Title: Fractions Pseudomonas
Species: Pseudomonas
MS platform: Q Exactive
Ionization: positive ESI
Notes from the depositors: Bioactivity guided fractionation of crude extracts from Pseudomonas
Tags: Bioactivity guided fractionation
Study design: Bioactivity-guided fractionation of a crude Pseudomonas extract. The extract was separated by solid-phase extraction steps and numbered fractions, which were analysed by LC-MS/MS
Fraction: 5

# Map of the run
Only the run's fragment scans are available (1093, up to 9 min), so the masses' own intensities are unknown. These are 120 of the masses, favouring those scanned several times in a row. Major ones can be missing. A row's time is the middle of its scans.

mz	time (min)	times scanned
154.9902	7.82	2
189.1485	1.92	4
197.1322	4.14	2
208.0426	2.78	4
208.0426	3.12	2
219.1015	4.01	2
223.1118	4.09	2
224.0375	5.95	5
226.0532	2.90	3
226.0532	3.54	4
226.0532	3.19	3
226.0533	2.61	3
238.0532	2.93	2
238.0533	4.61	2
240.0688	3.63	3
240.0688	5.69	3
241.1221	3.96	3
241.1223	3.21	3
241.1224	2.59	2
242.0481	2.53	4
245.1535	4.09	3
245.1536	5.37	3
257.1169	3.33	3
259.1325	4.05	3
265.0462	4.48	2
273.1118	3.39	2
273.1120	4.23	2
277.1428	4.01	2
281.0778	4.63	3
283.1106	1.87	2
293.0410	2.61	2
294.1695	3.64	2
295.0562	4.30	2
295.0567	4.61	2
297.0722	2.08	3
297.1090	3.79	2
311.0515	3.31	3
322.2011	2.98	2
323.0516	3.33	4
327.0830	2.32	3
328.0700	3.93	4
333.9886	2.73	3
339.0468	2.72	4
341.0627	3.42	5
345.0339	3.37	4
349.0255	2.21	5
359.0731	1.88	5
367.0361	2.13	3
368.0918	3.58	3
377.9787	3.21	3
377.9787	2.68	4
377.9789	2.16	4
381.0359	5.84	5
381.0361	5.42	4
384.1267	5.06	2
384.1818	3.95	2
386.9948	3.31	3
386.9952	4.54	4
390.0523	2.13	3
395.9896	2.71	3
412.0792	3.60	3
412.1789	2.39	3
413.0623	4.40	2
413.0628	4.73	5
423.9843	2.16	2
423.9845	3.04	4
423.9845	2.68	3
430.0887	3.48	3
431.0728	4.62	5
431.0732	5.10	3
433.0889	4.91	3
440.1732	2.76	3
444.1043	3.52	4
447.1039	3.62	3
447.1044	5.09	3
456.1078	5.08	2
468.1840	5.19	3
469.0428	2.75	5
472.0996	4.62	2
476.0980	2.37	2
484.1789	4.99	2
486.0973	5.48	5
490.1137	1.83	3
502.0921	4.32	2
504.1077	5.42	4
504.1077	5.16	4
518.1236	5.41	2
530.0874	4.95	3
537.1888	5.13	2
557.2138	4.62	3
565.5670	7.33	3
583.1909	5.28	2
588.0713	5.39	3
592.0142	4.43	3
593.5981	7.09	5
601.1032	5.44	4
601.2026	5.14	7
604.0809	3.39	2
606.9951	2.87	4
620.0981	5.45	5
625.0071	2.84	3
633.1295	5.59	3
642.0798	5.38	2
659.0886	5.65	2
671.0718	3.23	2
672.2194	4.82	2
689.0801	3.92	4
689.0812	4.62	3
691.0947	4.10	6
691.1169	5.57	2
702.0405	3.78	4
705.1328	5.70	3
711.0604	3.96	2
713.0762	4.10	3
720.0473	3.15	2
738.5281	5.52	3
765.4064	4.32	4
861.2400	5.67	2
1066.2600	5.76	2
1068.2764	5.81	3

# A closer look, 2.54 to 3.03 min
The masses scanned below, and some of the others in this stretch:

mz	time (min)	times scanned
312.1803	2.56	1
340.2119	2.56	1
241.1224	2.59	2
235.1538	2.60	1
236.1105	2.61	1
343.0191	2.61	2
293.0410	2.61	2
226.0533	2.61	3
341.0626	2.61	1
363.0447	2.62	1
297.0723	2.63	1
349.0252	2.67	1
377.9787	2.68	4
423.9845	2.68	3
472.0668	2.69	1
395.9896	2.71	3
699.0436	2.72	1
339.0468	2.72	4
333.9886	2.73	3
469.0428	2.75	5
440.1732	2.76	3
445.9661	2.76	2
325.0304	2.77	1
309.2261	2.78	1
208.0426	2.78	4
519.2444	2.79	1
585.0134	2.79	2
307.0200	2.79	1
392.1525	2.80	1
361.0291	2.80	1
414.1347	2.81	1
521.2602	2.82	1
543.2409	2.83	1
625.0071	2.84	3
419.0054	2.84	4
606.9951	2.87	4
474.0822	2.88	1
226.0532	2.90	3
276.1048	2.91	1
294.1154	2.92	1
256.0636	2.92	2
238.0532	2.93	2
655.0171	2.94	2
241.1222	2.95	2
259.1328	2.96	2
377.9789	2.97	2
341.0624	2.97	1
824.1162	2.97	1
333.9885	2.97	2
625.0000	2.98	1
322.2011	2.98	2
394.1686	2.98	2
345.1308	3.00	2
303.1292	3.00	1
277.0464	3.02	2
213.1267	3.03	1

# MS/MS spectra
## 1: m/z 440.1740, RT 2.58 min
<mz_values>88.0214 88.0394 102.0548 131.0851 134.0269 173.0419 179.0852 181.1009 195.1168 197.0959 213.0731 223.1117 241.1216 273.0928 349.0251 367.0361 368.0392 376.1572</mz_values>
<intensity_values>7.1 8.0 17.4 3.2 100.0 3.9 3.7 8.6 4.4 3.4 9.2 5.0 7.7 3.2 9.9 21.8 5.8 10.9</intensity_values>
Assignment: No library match. Candidate ion formulas, none certain: C21H30NO7S+, score 0.52; C16H35NNaO7S2+, score 0.46. If right, neutral C21H29NO7S, [M+H]+. Assuming C21H30NO7S+: fragment formulas: 376.1572 C20H26NO4S+, 241.1216 C16H17O2+, 223.1117 C16H15O+, 213.0731 C14H13S+, 195.1168 C15H15+, 181.1009 C14H13+, 134.0269 C4H8NO2S+, 102.0548 C4H8NO2+, 88.0394 C3H6NO2+, 88.0214 C3H6NS+. Losses from the precursor: CH2O2 + H2O to 376.1572.

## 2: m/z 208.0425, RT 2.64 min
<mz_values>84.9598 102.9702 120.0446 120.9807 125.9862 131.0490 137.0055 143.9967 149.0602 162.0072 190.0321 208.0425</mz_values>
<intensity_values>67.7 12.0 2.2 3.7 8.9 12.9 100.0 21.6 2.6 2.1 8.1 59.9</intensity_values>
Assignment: Likely inorganic or metal-containing ion. Estimated probability 0.80.

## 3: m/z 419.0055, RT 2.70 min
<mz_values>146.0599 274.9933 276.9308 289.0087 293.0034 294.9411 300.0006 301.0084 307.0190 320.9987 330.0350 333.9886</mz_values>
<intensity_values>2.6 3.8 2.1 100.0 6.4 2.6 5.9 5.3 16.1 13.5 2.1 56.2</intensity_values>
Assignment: Probably not a sample metabolite as such: iron adduct ion, FeC17H15O9+. Estimated probability 0.53.

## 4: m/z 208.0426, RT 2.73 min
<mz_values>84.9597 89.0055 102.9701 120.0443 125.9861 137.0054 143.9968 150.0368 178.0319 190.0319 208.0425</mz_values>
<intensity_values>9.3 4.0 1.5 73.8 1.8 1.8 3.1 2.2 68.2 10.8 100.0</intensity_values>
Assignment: Composition C10H10NO2S+; not identified further. Estimated probability 1.00.
Peak formulas, by exact mass: 208.0425: precursor | 190.0319: C10H8NOS+ (loss of H2O) | 178.0319: C9H8NOS+ (loss of CH2O) | 120.0443: C7H6NO+ (loss of C3H4OS) | 89.0055: C3H5OS+

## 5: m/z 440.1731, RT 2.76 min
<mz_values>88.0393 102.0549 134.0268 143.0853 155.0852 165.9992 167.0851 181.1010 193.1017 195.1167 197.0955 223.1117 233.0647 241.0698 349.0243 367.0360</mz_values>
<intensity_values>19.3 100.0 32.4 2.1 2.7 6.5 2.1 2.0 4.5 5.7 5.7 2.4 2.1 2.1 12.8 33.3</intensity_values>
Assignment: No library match. Formula: undetermined. Fragments with one fitting formula: 102.0549 C4H8NO2+, 88.0393 C3H6NO2+.

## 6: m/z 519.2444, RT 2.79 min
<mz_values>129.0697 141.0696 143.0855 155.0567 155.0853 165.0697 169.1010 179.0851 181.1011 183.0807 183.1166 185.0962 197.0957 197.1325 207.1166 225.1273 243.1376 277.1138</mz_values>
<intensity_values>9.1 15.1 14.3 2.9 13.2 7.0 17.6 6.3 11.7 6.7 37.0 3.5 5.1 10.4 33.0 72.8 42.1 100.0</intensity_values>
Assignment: Best ion formula, uncertain: C25H35N4O8+. Estimated probability 0.82.
Peak formulas, by exact mass: 277.1138: C9H17N4O6+ | 243.1376: C16H19O2+ | 225.1273: C16H17O+ | 207.1166: C16H15+ | 197.1325: C15H17+ | 197.0957: C14H13O+ | 183.1166: C14H15+ | 183.0807: C13H11O+ | 181.1011: C14H13+ | 179.0851: C14H11+ | 169.1010: C13H13+ | 165.0697: C13H9+ | 155.0853: C12H11+ | 143.0855: C11H11+ | 141.0696: C11H9+ | 129.0697: C10H9+

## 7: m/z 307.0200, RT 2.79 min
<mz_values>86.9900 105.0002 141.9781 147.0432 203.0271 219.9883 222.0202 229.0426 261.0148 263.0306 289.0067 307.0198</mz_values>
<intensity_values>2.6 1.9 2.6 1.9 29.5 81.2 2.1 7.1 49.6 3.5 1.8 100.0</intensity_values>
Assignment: [M+H]+ of C13H10N2O3S2; a weak lead is O=C(O)C1CSC(c2csc(-c3ccccc3O)n2)=N1 or something close to it. Estimated probability 0.52. Likely class: Carboxylic acids and derivatives.
Possible structures for C13H10N2O3S2 [M+H]+ (probability): O=C(O)C1CSC(c2csc(-c3ccccc3O)n2)=N1: 33% | C=COc1ccc2nc(C3=NC(C(=O)O)CS3)sc2c1: 6% | O=C(O)C1CSC(C=Cc2nc3ccc(O)cc3s2)=N1: 3% | none of these: 58%
Peak formulas, by exact mass: 307.0198: precursor | 263.0306: C12H11N2OS2+ (loss of CO2) | 261.0148: C12H9N2OS2+ (loss of CH2O2) | 229.0426: C12H9N2OS+ (loss of CH2O2S) | 219.9883: C10H6NOS2+ (loss of C3H5NO2) | 203.0271: C10H7N2OS+

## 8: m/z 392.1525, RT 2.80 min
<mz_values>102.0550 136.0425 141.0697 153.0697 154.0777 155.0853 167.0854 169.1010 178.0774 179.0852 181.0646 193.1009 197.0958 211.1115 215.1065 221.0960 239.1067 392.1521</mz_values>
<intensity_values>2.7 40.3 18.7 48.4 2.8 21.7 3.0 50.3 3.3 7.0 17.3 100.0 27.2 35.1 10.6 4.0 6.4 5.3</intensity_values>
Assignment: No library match. Candidate ion formulas, none certain: C20H26NO5S+, score 0.81. Assuming C20H26NO5S+: fragment formulas: 239.1067 C16H15O2+, 221.0960 C16H13O+, 215.1065 C14H15O2+, 211.1115 C15H15O+, 197.0958 C14H13O+, 193.1009 C15H13+, 181.0646 C13H9O+, 179.0852 C14H11+, 169.1010 C13H13+, 155.0853 C12H11+, 153.0697 C12H9+, 141.0697 C11H9+, 136.0425 C4H10NO2S+.

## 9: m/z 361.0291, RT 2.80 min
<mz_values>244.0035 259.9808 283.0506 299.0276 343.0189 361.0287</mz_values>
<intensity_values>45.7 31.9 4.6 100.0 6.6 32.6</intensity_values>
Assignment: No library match. Candidate ion formulas, none certain: C14H14N2NaO4S2+, score 0.13.

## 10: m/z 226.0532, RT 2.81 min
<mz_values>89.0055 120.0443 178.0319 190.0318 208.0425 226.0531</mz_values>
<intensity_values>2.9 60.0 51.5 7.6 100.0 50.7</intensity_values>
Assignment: C10H12NO3S+; most likely C10H11NO3S as [M+H]+. No structure assigned. Estimated probability 0.96.
Possible structures for C10H11NO3S [M+H]+ (probability): OCC1N=C(c2ccccc2O)SC1O (in silico): 5% | Oc1ccccc1C1=NC(C(O)O)CS1 (in silico): 4% | OCC1(O)CSC(c2ccccc2O)=N1 (in silico): 3% | none of these: 88%
Peak formulas, by exact mass: 226.0531: precursor | 208.0425: C10H10NO2S+ (loss of H2O) | 190.0318: C10H8NOS+ (loss of 2 H2O) | 178.0319: C9H8NOS+ (loss of CH4O2) | 120.0443: C7H6NO+

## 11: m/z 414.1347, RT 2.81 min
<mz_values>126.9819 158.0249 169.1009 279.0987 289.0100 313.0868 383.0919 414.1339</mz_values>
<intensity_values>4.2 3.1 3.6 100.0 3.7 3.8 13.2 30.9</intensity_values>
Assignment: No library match. Candidate ion formulas, none certain: C20H25NNaO5S+, score 0.34. Losses from the precursor: CH5N to 383.0919.

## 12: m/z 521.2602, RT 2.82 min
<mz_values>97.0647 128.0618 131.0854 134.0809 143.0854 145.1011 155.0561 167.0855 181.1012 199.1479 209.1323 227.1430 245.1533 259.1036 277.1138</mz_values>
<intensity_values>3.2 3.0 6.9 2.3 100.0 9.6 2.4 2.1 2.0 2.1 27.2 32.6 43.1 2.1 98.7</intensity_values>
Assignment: Best ion formula, uncertain: C25H37N4O8+. Estimated probability 0.85.
Peak formulas, by exact mass: 277.1138: C9H17N4O6+ | 245.1533: C16H21O2+ | 227.1430: C16H19O+ | 209.1323: C16H17+ | 145.1011: C11H13+ | 143.0854: C11H11+ | 131.0854: C10H11+

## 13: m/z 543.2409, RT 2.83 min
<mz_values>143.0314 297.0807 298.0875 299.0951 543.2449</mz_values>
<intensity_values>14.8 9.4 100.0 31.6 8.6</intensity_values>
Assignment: C25H36N4NaO8+; most likely C25H36N4O8 as [M+Na]+. No structure assigned. This ion alone may not settle the call. Estimated probability 0.74.
Peak formulas, by exact mass: 543.2449: precursor | 299.0951: C9H16N4NaO6+ | 297.0807: C9H14N4NaO6+ | 143.0314: C4H8NaO4+

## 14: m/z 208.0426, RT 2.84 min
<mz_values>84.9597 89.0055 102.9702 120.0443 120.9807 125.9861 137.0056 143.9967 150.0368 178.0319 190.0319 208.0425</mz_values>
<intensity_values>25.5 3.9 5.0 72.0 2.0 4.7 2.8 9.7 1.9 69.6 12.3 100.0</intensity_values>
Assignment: Composition C10H10NO2S+; not identified further. May be an in-source fragment. Estimated probability 1.00.
Peak formulas, by exact mass: 208.0425: precursor | 190.0319: C10H8NOS+ (loss of H2O) | 178.0319: C9H8NOS+ (loss of CH2O) | 120.0443: C7H6NO+ (loss of C3H4OS) | 89.0055: C3H5OS+

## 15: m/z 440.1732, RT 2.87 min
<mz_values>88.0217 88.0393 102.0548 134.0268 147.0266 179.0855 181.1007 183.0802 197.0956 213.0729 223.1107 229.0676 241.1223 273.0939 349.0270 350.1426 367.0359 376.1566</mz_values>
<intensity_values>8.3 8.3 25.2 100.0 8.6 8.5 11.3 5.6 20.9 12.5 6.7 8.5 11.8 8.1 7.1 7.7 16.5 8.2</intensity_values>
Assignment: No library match. Candidate ion formulas, none certain: C21H30NO7S+, score 0.64. Assuming C21H30NO7S+: fragment formulas: 376.1566 C20H26NO4S+, 350.1426 C18H24NO4S+, 273.0939 C16H17O2S+, 241.1223 C16H17O2+, 229.0676 C14H13OS+, 223.1107 C16H15O+, 213.0729 C14H13S+, 197.0956 C14H13O+, 183.0802 C13H11O+, 181.1007 C14H13+, 179.0855 C14H11+, 147.0266 C9H7S+, 134.0268 C4H8NO2S+, 102.0548 C4H8NO2+, 88.0393 C3H6NO2+, 88.0217 C3H6NS+.

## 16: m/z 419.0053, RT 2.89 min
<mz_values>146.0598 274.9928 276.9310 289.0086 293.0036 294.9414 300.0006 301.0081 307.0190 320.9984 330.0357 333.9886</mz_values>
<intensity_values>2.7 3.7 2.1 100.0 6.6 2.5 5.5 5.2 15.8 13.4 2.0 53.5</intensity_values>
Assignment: Probably not a sample metabolite as such: iron adduct ion, FeC17H15O9+. Estimated probability 0.53.

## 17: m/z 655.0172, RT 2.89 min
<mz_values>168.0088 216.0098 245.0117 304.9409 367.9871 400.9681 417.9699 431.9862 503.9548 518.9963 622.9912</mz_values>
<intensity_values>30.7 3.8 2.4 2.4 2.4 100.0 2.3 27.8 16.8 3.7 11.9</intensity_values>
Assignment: Likely inorganic or metal-containing ion. Estimated probability 0.80.

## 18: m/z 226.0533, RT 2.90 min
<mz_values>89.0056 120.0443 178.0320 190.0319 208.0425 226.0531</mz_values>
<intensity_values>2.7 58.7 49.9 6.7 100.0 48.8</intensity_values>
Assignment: C10H12NO3S+; most likely C10H11NO3S as [M+H]+. No structure assigned. Estimated probability 0.96.
Possible structures for C10H11NO3S [M+H]+ (probability): OCC1N=C(c2ccccc2O)SC1O (in silico): 5% | Oc1ccccc1C1=NC(C(O)O)CS1 (in silico): 4% | OCC1(O)CSC(c2ccccc2O)=N1 (in silico): 3% | none of these: 88%
Peak formulas, by exact mass: 226.0531: precursor | 208.0425: C10H10NO2S+ (loss of H2O) | 190.0319: C10H8NOS+ (loss of 2 H2O) | 178.0320: C9H8NOS+ (loss of CH4O2) | 120.0443: C7H6NO+

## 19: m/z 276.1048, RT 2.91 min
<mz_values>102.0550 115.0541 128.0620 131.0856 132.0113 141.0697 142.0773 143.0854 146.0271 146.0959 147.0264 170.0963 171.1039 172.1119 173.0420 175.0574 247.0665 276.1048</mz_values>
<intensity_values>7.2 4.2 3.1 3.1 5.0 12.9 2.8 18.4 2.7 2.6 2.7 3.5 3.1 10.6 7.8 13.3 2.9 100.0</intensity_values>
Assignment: Best ion formula, uncertain: C15H18NO2S+. Estimated probability 0.52.
Peak formulas, by exact mass: 276.1048: precursor | 247.0665: C13H13NO2S+• | 175.0574: C11H11S+ | 173.0420: C11H9S+ | 172.1119: C12H14N+ | 171.1039: C12H13N+• | 170.0963: C12H12N+ | 147.0264: C9H7S+ | 146.0959: C10H12N+ | 146.0271: C5H8NO2S+ | 143.0854: C11H11+ | 142.0773: C11H10+• | 141.0697: C11H9+ | 132.0113: C4H6NO2S+ | 131.0856: C10H11+ | 128.0620: C10H8+• | 115.0541: C9H7+ | 102.0550: C4H8NO2+

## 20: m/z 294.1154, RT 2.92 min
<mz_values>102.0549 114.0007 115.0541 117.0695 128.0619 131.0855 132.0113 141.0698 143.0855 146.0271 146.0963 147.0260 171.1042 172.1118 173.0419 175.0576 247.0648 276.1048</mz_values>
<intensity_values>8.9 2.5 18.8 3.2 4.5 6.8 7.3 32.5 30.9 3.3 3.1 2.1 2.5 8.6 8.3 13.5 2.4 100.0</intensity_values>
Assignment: C15H20NO3S+; most likely C15H19NO3S as [M+H]+. No structure assigned. Estimated probability 0.95.
Peak formulas, by exact mass: 276.1048: C15H18NO2S+ (loss of H2O) | 175.0576: C11H11S+ | 173.0419: C11H9S+ | 172.1118: C12H14N+ | 143.0855: C11H11+ | 141.0698: C11H9+ | 132.0113: C4H6NO2S+ | 131.0855: C10H11+ | 115.0541: C9H7+ | 102.0549: C4H8NO2+

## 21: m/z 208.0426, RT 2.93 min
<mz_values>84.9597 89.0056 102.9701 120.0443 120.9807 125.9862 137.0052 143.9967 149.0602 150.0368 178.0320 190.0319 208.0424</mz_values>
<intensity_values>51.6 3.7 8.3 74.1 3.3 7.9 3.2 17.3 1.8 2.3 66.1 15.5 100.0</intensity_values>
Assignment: Composition C10H10NO2S+; not identified further. May be an in-source fragment. Estimated probability 1.00.
Peak formulas, by exact mass: 208.0424: precursor | 190.0319: C10H8NOS+ (loss of H2O) | 178.0320: C9H8NOS+ (loss of CH2O) | 137.0052: C7H5OS+ (loss of C3H5NO) | 120.0443: C7H6NO+ (loss of C3H4OS) | 89.0056: C3H5OS+

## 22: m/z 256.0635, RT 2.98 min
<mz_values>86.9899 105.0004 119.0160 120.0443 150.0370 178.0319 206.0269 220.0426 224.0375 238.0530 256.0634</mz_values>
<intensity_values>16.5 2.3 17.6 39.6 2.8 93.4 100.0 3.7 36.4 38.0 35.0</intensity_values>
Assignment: C11H14NO4S+; most likely C11H13NO4S as [M+H]+. No structure assigned. Estimated probability 0.98.
Peak formulas, by exact mass: 256.0634: precursor | 238.0530: C11H12NO3S+ (loss of H2O) | 224.0375: C10H10NO3S+ (loss of CH4O) | 206.0269: C10H8NO2S+ | 178.0319: C9H8NOS+ (loss of C2H6O3) | 120.0443: C7H6NO+ | 119.0160: C4H7O2S+ | 86.9899: C3H3OS+

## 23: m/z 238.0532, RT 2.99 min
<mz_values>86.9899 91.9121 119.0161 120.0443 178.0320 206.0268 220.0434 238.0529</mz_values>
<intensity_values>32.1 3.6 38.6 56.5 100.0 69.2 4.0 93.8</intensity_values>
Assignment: Elutes with scan 22, and together they fit one molecule, C11H13NO4S, as [M+H]+ there and [M+H-H2O]+ here. So this ion is probably C11H12NO3S+.
Peak formulas, by exact mass: 238.0529: precursor | 220.0434: C11H10NO2S+ (loss of H2O) | 206.0268: C10H8NO2S+ (loss of CH4O) | 178.0320: C9H8NOS+ (loss of C2H4O2) | 120.0443: C7H6NO+ | 119.0161: C4H7O2S+ | 86.9899: C3H3OS+

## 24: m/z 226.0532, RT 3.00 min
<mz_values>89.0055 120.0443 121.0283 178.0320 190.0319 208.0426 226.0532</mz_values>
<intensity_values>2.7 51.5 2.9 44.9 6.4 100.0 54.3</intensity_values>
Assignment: C10H12NO3S+; most likely C10H11NO3S as [M+H]+. No structure assigned. Estimated probability 0.96.
Possible structures for C10H11NO3S [M+H]+ (probability): OCC1N=C(c2ccccc2O)SC1O (in silico): 5% | Oc1ccccc1C1=NC(C(O)O)CS1 (in silico): 4% | OCC1(O)CSC(c2ccccc2O)=N1 (in silico): 3% | none of these: 88%
Peak formulas, by exact mass: 226.0532: precursor | 208.0426: C10H10NO2S+ (loss of H2O) | 190.0319: C10H8NOS+ (loss of 2 H2O) | 178.0320: C9H8NOS+ (loss of CH4O2) | 120.0443: C7H6NO+

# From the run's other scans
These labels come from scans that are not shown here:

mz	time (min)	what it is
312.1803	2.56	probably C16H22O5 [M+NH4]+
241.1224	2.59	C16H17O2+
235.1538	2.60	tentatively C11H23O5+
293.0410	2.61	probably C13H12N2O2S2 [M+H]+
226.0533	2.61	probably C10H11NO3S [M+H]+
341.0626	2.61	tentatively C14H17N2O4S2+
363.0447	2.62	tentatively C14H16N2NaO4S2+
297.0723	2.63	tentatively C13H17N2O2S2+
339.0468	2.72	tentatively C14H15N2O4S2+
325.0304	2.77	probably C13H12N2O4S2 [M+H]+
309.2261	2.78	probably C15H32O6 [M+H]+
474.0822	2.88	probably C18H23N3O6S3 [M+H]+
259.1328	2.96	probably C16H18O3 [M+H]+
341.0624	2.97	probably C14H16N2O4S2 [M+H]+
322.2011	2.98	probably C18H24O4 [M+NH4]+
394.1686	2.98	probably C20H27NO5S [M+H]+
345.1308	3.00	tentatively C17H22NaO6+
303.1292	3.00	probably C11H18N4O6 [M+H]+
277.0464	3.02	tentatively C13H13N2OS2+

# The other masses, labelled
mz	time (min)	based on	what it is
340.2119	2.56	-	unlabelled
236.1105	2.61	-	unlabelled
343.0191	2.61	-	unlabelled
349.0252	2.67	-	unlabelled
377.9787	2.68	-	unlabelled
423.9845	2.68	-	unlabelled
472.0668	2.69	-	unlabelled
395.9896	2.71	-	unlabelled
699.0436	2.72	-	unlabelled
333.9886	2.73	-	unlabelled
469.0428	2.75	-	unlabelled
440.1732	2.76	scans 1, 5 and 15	unlabelled
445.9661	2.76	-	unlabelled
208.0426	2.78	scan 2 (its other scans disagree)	probably an inorganic or metal-containing ion
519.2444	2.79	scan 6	tentatively C25H35N4O8+
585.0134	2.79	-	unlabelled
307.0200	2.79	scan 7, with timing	tentatively O=C(O)C1CSC(c2csc(-c3ccccc3O)n2)=N1 or an isomer, C13H10N2O3S2 [M+H]+, though it may just be [M+H-H2O]+ of the molecule that gives 325.0304 (C13H12N2O4S2)
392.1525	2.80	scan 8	unlabelled
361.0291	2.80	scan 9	unlabelled
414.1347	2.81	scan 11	unlabelled
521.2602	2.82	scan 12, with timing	probably [M+H]+ of the molecule that gives 543.2409 (C25H36N4O8)
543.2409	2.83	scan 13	probably C25H36N4O8 [M+Na]+
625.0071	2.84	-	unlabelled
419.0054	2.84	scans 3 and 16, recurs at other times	probably an iron adduct ion (perhaps background, or a peak's tail)
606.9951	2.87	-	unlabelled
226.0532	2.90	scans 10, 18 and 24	probably C10H11NO3S [M+H]+
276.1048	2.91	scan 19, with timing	probably [M+H-H2O]+ of the molecule that gives 294.1154 (C15H19NO3S)
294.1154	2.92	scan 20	probably C15H19NO3S [M+H]+
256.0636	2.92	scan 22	probably C11H13NO4S [M+H]+
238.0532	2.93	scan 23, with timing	probably [M+H-H2O]+ of the molecule that gives 256.0636 (C11H13NO4S)
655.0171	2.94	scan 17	probably an inorganic or metal-containing ion
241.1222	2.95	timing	probably [M+H-H2O]+ of the molecule that gives 259.1328 (C16H18O3)
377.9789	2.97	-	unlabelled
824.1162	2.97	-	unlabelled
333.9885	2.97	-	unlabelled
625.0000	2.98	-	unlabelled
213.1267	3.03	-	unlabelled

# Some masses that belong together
- At 2.83 min, 2 masses probably come from one molecule, C25H36N4O8: 543.2409 [M+Na]+ and 521.2602 [M+H]+.
- At 2.92 min, 2 masses probably come from one molecule, C15H19NO3S: 294.1154 [M+H]+ and 276.1048 [M+H-H2O]+.
- At 2.92 min, 2 masses probably come from one molecule, C11H13NO4S: 256.0636 [M+H]+ and 238.0532 [M+H-H2O]+.
- At 2.96 min, 2 masses probably come from one molecule, C16H18O3: 259.1328 [M+H]+ and 241.1222 [M+H-H2O]+.